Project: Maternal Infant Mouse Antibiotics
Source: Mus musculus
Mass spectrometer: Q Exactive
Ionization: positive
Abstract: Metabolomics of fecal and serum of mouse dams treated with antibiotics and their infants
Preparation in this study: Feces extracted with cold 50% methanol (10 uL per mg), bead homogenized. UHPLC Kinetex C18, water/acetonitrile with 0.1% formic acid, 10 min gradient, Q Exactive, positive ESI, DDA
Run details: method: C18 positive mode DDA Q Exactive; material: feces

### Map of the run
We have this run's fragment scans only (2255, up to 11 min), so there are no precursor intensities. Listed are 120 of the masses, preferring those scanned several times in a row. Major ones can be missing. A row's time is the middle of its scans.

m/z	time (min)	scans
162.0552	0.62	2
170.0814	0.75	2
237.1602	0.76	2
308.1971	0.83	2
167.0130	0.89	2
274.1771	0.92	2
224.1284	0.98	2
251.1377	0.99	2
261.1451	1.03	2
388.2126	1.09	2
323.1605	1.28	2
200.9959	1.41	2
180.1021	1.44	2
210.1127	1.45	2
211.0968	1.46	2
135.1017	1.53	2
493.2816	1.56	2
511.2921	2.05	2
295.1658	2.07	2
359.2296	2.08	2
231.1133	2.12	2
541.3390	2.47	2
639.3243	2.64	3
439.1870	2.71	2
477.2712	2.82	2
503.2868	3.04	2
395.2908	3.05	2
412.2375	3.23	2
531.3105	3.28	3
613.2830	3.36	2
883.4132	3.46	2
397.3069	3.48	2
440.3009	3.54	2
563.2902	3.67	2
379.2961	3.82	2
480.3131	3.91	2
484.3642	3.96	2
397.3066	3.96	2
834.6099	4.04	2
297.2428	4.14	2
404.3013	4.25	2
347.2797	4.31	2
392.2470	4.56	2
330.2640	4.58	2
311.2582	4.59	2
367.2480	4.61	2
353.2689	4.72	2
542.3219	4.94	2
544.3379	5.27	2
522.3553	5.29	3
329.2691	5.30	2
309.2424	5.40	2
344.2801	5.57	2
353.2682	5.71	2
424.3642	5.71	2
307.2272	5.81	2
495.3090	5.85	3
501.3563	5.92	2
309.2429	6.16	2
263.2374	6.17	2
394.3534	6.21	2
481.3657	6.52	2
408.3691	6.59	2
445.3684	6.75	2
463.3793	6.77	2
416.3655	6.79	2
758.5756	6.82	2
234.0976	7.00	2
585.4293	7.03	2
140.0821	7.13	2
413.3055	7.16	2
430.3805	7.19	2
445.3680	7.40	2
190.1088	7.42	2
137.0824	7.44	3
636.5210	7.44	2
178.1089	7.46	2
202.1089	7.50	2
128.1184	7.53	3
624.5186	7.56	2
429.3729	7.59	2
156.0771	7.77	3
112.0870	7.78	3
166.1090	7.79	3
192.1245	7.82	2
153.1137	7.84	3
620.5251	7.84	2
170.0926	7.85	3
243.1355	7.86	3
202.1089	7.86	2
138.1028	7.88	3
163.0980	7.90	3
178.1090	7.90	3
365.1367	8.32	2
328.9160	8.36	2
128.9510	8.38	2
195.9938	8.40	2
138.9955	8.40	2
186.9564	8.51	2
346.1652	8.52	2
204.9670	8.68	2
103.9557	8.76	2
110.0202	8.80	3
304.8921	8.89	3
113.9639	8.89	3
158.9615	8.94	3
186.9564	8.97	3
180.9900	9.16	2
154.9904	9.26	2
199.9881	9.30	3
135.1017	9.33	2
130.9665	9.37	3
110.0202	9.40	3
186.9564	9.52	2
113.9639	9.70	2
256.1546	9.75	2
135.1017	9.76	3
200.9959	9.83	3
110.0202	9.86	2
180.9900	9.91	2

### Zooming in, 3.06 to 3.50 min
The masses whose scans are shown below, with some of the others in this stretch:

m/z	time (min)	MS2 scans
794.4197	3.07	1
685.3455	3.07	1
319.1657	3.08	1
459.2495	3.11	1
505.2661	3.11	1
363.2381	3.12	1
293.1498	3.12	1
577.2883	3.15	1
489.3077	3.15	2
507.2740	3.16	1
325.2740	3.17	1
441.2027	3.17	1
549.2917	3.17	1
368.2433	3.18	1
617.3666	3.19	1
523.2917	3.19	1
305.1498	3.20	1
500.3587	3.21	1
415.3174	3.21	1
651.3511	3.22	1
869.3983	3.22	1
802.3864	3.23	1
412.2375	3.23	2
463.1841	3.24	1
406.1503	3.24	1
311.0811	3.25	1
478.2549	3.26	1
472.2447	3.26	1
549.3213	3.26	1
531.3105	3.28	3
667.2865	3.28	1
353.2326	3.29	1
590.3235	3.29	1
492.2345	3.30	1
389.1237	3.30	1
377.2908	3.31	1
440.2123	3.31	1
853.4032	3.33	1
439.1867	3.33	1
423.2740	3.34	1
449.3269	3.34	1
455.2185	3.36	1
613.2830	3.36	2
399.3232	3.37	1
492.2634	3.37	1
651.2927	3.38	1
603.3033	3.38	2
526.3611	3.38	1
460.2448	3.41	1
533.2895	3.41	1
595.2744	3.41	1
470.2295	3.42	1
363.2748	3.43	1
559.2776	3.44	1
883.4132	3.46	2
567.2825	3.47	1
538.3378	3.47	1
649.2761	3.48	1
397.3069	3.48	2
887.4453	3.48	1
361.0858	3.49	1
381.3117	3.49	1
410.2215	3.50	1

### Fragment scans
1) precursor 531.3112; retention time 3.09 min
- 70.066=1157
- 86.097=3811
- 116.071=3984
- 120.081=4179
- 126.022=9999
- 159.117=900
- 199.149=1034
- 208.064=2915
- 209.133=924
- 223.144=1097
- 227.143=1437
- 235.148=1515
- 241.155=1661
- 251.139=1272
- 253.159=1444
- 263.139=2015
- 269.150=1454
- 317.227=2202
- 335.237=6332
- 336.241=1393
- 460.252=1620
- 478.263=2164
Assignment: Ion C26H47N2O7S+, likely [M+NH4]+ of C26H43NO7S; structure open. A better scan would help confirm this.

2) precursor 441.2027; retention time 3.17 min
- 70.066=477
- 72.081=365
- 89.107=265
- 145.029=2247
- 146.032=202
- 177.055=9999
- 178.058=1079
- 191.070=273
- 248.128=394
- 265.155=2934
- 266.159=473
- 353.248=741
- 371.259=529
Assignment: Tentative: Diferuloyl putrescine (C24H28N2O6, [M+H]+), c1c(C=CC(=O)NCCCCNC(=O)C=Cc2ccc(O)c(OC)c2)ccc(O)c1OC, or a close isomer. Compound class: Phenols.

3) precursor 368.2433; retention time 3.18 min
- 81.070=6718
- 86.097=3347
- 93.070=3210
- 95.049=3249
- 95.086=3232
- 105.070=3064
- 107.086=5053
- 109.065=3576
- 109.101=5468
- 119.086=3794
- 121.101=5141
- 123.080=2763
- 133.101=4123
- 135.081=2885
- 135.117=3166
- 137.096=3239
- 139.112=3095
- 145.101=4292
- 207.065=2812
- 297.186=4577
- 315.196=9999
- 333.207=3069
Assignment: Fragment formulas: 315.196 C20H27O3+, 109.101 C8H13+, 81.070 C6H9+. Ion formula C20H34NO5+; adduct and structure open.

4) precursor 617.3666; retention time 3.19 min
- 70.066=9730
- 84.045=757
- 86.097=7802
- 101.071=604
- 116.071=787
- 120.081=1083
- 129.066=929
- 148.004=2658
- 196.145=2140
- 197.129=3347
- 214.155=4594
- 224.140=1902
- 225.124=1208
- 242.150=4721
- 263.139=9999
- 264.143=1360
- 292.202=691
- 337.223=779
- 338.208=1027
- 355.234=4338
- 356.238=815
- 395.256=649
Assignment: Ion C31H49N6O7+, likely [M+H]+ of C31H48N6O7; structure open. Likely class: Polypeptides.

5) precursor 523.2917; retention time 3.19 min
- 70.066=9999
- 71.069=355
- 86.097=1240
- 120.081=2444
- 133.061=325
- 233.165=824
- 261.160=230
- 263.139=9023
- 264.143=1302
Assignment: Ion formula C29H39N4O5+; adduct and structure open.

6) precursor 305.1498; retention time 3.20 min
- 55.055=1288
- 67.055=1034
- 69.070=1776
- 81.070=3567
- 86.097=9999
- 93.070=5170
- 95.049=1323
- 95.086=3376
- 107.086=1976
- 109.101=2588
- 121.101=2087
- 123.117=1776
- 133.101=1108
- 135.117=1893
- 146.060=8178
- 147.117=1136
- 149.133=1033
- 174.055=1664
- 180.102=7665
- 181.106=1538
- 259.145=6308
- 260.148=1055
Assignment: Ion C16H21N2O4+, likely [M+H]+ of C16H20N2O4; structure open. Likely class: Carboxylic acids and derivatives.
Ranked candidates for C16H20N2O4 [M+H]+: 0.12 CCC(C)C(NC(=O)CC1C(=O)Nc2ccccc21)C(=O)O (in silico); 0.88 other

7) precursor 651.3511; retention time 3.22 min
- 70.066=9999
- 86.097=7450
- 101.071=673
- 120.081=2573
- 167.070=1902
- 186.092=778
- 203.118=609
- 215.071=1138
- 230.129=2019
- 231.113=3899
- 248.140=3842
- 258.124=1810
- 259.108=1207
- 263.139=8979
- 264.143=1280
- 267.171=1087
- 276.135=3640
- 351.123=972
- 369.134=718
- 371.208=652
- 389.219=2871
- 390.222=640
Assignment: Ion C34H47N6O7+, likely [M+H]+ of C34H46N6O7; structure open. Likely class: Polypeptides.

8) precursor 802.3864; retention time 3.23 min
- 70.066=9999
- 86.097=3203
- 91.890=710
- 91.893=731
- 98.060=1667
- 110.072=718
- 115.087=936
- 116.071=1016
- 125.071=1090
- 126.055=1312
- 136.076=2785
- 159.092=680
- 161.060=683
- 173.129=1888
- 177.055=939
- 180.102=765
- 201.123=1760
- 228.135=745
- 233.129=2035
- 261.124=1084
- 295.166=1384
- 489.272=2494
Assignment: Fragments with one fitting formula: 173.129 C8H17N2O2+, 136.076 C8H10NO+, 98.060 C5H8NO+, 86.097 C5H12N+, 70.066 C4H8N+. Possible markers: 136.076 (tyrosine immonium), 86.097 (leucine or isoleucine immonium), 70.066 (proline immonium). No formula scored well. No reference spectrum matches.

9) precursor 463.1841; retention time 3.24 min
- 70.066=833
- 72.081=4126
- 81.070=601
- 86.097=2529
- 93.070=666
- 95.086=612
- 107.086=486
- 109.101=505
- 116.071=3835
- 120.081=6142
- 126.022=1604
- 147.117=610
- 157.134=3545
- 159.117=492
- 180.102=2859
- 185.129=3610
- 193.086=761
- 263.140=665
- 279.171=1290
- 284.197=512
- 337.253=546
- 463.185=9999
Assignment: Comes out with scan 2, and together they fit one molecule, C24H28N2O6, as [M+H]+ there and [M+Na]+ here. Likely Diferuloyl putrescine, COc1cc(C=CC(=O)NCCCCNC(=O)C=Cc2ccc(O)c(OC)c2)ccc1O (C24H28N2O6, [M+Na]+). Likely class: Cinnamic acids and derivatives. This ion alone may not settle the call.

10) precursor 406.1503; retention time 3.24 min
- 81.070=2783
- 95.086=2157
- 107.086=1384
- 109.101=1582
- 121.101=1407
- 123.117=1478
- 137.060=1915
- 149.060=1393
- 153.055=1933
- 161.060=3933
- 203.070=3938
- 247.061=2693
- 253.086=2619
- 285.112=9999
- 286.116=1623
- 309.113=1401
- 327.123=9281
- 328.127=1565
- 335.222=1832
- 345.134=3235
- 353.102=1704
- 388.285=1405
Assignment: Ion C20H24NO8+, likely [M+NH4]+ of C20H20O8; structure open.
Ranked candidates for C20H20O8 [M+NH4]+: 0.26 COc1cc(C2OC(O)C3C(c4ccc(O)c(OC)c4)OC(=O)C23)ccc1O; 0.74 other

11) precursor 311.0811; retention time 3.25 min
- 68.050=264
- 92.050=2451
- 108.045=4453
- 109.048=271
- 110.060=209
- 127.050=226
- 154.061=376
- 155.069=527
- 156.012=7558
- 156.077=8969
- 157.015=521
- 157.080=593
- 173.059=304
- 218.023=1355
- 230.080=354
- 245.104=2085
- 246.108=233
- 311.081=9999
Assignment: Fragment formulas: 156.077 C6H10N3O2+, 156.012 C6H6NO2S+, 108.045 C6H6NO+, 92.050 C6H6N+. Sulfadimethoxine, C12H14N4O4S, [M+H]+, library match (level 2). SMILES COc1cc(NS(=O)(=O)c2ccc(N)cc2)nc(OC)n1 Alternative with the same formula: Sulfadoxine (COc1ncnc(NS(=O)(=O)c2ccc(N)cc2)c1OC). Class: Benzenoids / Benzene and substituted derivatives.

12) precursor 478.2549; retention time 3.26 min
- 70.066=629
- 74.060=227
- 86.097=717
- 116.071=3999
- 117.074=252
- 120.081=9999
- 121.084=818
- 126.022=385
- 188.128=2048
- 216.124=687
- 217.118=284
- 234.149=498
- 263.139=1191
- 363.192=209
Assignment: Fragments: 263.139 C14H19N2O3+, 188.128 C9H18NO3+, 120.081 C8H10N+, 116.071 C5H10NO2+. Ion C24H36N3O7+, likely [M+H]+ of C24H35N3O7; structure open. Likely class: Carboxylic acids and derivatives.

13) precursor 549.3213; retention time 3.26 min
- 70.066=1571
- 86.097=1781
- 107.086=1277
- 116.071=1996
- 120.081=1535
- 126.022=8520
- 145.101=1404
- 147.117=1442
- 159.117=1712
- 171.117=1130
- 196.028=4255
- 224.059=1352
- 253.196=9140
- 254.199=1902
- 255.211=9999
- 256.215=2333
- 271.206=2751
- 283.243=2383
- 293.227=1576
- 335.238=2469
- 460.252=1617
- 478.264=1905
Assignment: Ion C26H49N2O8S+, likely [M+NH4]+ of C26H45NO8S; structure open. Likely class: Steroids and steroid derivatives.

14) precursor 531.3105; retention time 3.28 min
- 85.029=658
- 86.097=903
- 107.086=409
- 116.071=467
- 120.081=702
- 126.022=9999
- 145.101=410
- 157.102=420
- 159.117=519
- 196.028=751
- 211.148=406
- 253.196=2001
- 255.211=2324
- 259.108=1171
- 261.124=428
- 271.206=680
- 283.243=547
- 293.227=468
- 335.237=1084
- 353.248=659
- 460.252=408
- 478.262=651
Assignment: Ion C26H47N2O7S+, likely [M+NH4]+ of C26H43NO7S; structure open. Likely class: Steroids and steroid derivatives.

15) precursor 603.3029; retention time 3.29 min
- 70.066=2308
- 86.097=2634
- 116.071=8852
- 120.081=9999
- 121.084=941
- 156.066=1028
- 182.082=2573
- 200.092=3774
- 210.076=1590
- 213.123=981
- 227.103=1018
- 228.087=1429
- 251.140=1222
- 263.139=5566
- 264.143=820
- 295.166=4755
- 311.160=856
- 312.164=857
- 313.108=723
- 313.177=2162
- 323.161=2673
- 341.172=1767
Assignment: Ion C30H43N4O9+, likely [M+H]+ of C30H42N4O9; structure open. Likely class: Carboxylic acids and derivatives.

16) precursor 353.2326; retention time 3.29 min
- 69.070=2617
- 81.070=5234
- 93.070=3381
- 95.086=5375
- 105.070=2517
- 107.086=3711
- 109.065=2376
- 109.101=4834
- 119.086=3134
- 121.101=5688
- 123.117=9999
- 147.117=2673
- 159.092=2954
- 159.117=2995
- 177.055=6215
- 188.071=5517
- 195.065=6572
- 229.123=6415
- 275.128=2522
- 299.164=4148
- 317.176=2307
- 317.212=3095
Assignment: Ion C20H33O5+, likely [M+H]+ of C20H32O5; structure open.

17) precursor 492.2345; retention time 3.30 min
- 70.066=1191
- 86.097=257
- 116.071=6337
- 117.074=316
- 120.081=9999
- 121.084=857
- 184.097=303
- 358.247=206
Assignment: Ion formula C24H34N3O8+; adduct and structure open. Likely class: Carboxylic acids and derivatives.

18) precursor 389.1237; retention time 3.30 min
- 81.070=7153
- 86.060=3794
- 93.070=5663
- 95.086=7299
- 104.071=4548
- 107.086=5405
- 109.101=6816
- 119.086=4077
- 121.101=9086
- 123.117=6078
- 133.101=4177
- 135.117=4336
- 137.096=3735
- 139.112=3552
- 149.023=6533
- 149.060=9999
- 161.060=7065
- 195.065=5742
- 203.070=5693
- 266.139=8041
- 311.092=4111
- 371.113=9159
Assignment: Elutes with scan 10, and the two masses fit one molecule, C20H20O8, as [M+NH4]+ there and [M+H]+ here. That would make the ion C20H21O8+.

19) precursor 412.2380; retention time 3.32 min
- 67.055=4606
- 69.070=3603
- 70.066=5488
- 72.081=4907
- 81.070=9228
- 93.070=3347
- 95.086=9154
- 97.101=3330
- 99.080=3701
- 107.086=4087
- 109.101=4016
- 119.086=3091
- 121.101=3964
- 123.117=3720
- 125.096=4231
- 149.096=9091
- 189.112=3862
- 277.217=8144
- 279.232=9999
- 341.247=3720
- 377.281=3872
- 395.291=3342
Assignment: Ion formula C18H38NO7S+; adduct and structure open.

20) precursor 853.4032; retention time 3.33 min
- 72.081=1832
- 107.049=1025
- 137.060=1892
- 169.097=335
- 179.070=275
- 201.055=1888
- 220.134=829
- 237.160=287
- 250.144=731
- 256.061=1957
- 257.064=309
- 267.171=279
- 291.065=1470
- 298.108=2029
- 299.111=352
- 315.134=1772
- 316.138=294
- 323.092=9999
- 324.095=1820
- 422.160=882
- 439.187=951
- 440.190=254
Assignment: Fragments with one fitting formula: 137.060 C8H9O2+, 107.049 C7H7O+, 72.081 C4H10N+. No formula scored well. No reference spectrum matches.

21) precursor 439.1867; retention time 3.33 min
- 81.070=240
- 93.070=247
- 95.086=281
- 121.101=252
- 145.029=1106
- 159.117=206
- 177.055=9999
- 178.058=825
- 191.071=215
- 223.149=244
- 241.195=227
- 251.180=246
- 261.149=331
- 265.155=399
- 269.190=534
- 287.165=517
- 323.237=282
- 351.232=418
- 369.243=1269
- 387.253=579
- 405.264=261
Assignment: Peaks explained: 287.165 C18H23O3+, 177.055 C10H9O3+, 145.029 C9H5O2+. Ion C24H27N2O6+, likely [M+H]+ of C24H26N2O6; structure open. Likely class: Cinnamic acids and derivatives.

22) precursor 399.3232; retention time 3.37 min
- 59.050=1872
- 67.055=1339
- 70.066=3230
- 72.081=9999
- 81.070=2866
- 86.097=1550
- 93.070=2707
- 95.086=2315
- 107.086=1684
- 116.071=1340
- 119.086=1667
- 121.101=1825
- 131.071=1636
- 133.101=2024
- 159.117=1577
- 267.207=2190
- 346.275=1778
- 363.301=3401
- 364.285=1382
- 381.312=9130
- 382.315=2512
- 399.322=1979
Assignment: Mass differences fit H2O to 381.312, H2O + NH3 to 364.285, 2 H2O to 363.301. Ion C22H43N2O4+, likely [M+H]+ of C22H42N2O4; structure open.

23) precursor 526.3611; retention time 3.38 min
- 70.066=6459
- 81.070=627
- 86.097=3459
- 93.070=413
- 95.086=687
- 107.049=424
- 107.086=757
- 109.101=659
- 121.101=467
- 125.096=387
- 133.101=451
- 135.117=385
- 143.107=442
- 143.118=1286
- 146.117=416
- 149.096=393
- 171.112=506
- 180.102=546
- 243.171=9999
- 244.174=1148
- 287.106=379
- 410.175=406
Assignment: Fragments with one fitting formula: 143.118 C7H15N2O+, 107.086 C8H11+, 95.086 C7H11+, 86.097 C5H12N+, 70.066 C4H8N+. Possible markers: 86.097 (leucine or isoleucine immonium), 70.066 (proline immonium). Tentative formulas, best first: C26H48N5O6+, score 0.08. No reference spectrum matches.

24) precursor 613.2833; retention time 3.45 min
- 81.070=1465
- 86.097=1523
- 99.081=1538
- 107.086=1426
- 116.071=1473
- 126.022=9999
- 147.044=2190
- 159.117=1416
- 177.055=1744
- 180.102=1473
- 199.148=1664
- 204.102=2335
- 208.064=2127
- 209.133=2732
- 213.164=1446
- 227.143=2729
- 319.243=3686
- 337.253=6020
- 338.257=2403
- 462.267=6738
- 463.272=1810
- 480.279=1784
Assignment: Fragments: 227.143 C16H19O+, 204.102 C12H14NO2+, 147.044 C9H7O2+, 126.022 C2H8NO3S+. Ion C26H49N2O10S2+, likely [M+NH4]+ of C26H45NO10S2; structure open. Likely class: Steroids and steroid derivatives.
Ranked candidates for C26H45NO10S2 [M+NH4]+: 0.14 CC(CCC(=O)NCCS(=O)(=O)O)C1CCC2C3C(OS(=O)(=O)O)C(O)C4CC(O)CCC4(C)C3CCC12C; 0.86 other

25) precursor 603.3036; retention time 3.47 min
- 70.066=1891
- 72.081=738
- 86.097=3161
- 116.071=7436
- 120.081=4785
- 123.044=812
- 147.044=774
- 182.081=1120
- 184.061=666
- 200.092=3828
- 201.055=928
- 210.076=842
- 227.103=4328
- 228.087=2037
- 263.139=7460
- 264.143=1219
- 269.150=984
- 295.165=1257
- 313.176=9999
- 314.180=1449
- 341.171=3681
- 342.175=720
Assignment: Peaks explained: 313.176 C15H25N2O5+, 263.139 C14H19N2O3+, 116.071 C5H10NO2+. Ion C30H43N4O9+, likely [M+H]+ of C30H42N4O9; structure open.

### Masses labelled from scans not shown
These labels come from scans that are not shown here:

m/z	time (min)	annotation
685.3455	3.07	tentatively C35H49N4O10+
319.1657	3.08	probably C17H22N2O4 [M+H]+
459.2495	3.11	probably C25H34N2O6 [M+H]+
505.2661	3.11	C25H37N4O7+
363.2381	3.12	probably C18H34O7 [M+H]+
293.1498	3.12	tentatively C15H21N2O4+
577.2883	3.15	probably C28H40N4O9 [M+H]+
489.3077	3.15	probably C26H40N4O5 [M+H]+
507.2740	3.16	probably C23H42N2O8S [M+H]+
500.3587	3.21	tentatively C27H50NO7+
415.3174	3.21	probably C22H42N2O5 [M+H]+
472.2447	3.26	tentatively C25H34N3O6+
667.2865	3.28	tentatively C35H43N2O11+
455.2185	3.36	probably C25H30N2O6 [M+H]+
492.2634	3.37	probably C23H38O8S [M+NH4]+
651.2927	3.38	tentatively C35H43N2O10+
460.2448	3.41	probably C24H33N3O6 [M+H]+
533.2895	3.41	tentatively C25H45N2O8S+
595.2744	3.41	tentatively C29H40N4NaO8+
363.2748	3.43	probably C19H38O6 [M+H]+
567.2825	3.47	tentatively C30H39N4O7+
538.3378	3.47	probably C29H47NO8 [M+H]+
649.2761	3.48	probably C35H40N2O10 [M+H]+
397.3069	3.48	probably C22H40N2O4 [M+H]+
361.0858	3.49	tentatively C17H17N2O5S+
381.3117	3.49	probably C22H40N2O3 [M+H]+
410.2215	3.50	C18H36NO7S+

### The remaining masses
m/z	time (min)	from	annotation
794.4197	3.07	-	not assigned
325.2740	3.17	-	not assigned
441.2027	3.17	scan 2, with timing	probably [M+H]+ of the molecule that gives 463.1841 (likely Diferuloyl putrescine)
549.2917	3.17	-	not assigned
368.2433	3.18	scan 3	C20H34NO5+
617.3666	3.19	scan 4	probably C31H48N6O7 [M+H]+
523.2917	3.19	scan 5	C29H39N4O5+
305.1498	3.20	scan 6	probably C16H20N2O4 [M+H]+
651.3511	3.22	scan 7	probably C34H46N6O7 [M+H]+
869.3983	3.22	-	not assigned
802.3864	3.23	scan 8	not assigned
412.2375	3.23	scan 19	C18H38NO7S+
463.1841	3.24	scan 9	likely Diferuloyl putrescine, C24H28N2O6 [M+Na]+
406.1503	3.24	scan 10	probably C20H20O8 [M+NH4]+
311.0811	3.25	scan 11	putatively Sulfadimethoxine or an isomer, C12H14N4O4S [M+H]+, often an added standard
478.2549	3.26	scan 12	probably C24H35N3O7 [M+H]+
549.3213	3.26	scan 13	probably C26H45NO8S [M+NH4]+
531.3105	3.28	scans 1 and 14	probably C26H43NO7S [M+NH4]+
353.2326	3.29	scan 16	probably C20H32O5 [M+H]+
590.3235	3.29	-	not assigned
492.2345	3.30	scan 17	C24H34N3O8+
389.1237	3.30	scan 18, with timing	probably [M+H]+ of the molecule that gives 406.1503 (C20H20O8)
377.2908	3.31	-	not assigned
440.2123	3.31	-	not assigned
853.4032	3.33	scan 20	not assigned
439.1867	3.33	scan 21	probably C24H26N2O6 [M+H]+
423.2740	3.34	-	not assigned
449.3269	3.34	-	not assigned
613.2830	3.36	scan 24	probably C26H45NO10S2 [M+NH4]+
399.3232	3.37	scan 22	probably C22H42N2O4 [M+H]+
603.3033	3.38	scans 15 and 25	probably C30H42N4O9 [M+H]+
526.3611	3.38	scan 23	not assigned
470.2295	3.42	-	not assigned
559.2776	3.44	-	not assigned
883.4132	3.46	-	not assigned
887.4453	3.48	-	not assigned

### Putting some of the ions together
- At 3.24 min, 2 masses probably come from one molecule, likely Diferuloyl putrescine (C24H28N2O6): 463.1841 [M+Na]+ and 441.2027 [M+H]+.
- At 3.24 min, 2 masses probably come from one molecule, C20H20O8: 406.1503 [M+NH4]+ and 389.1237 [M+H]+.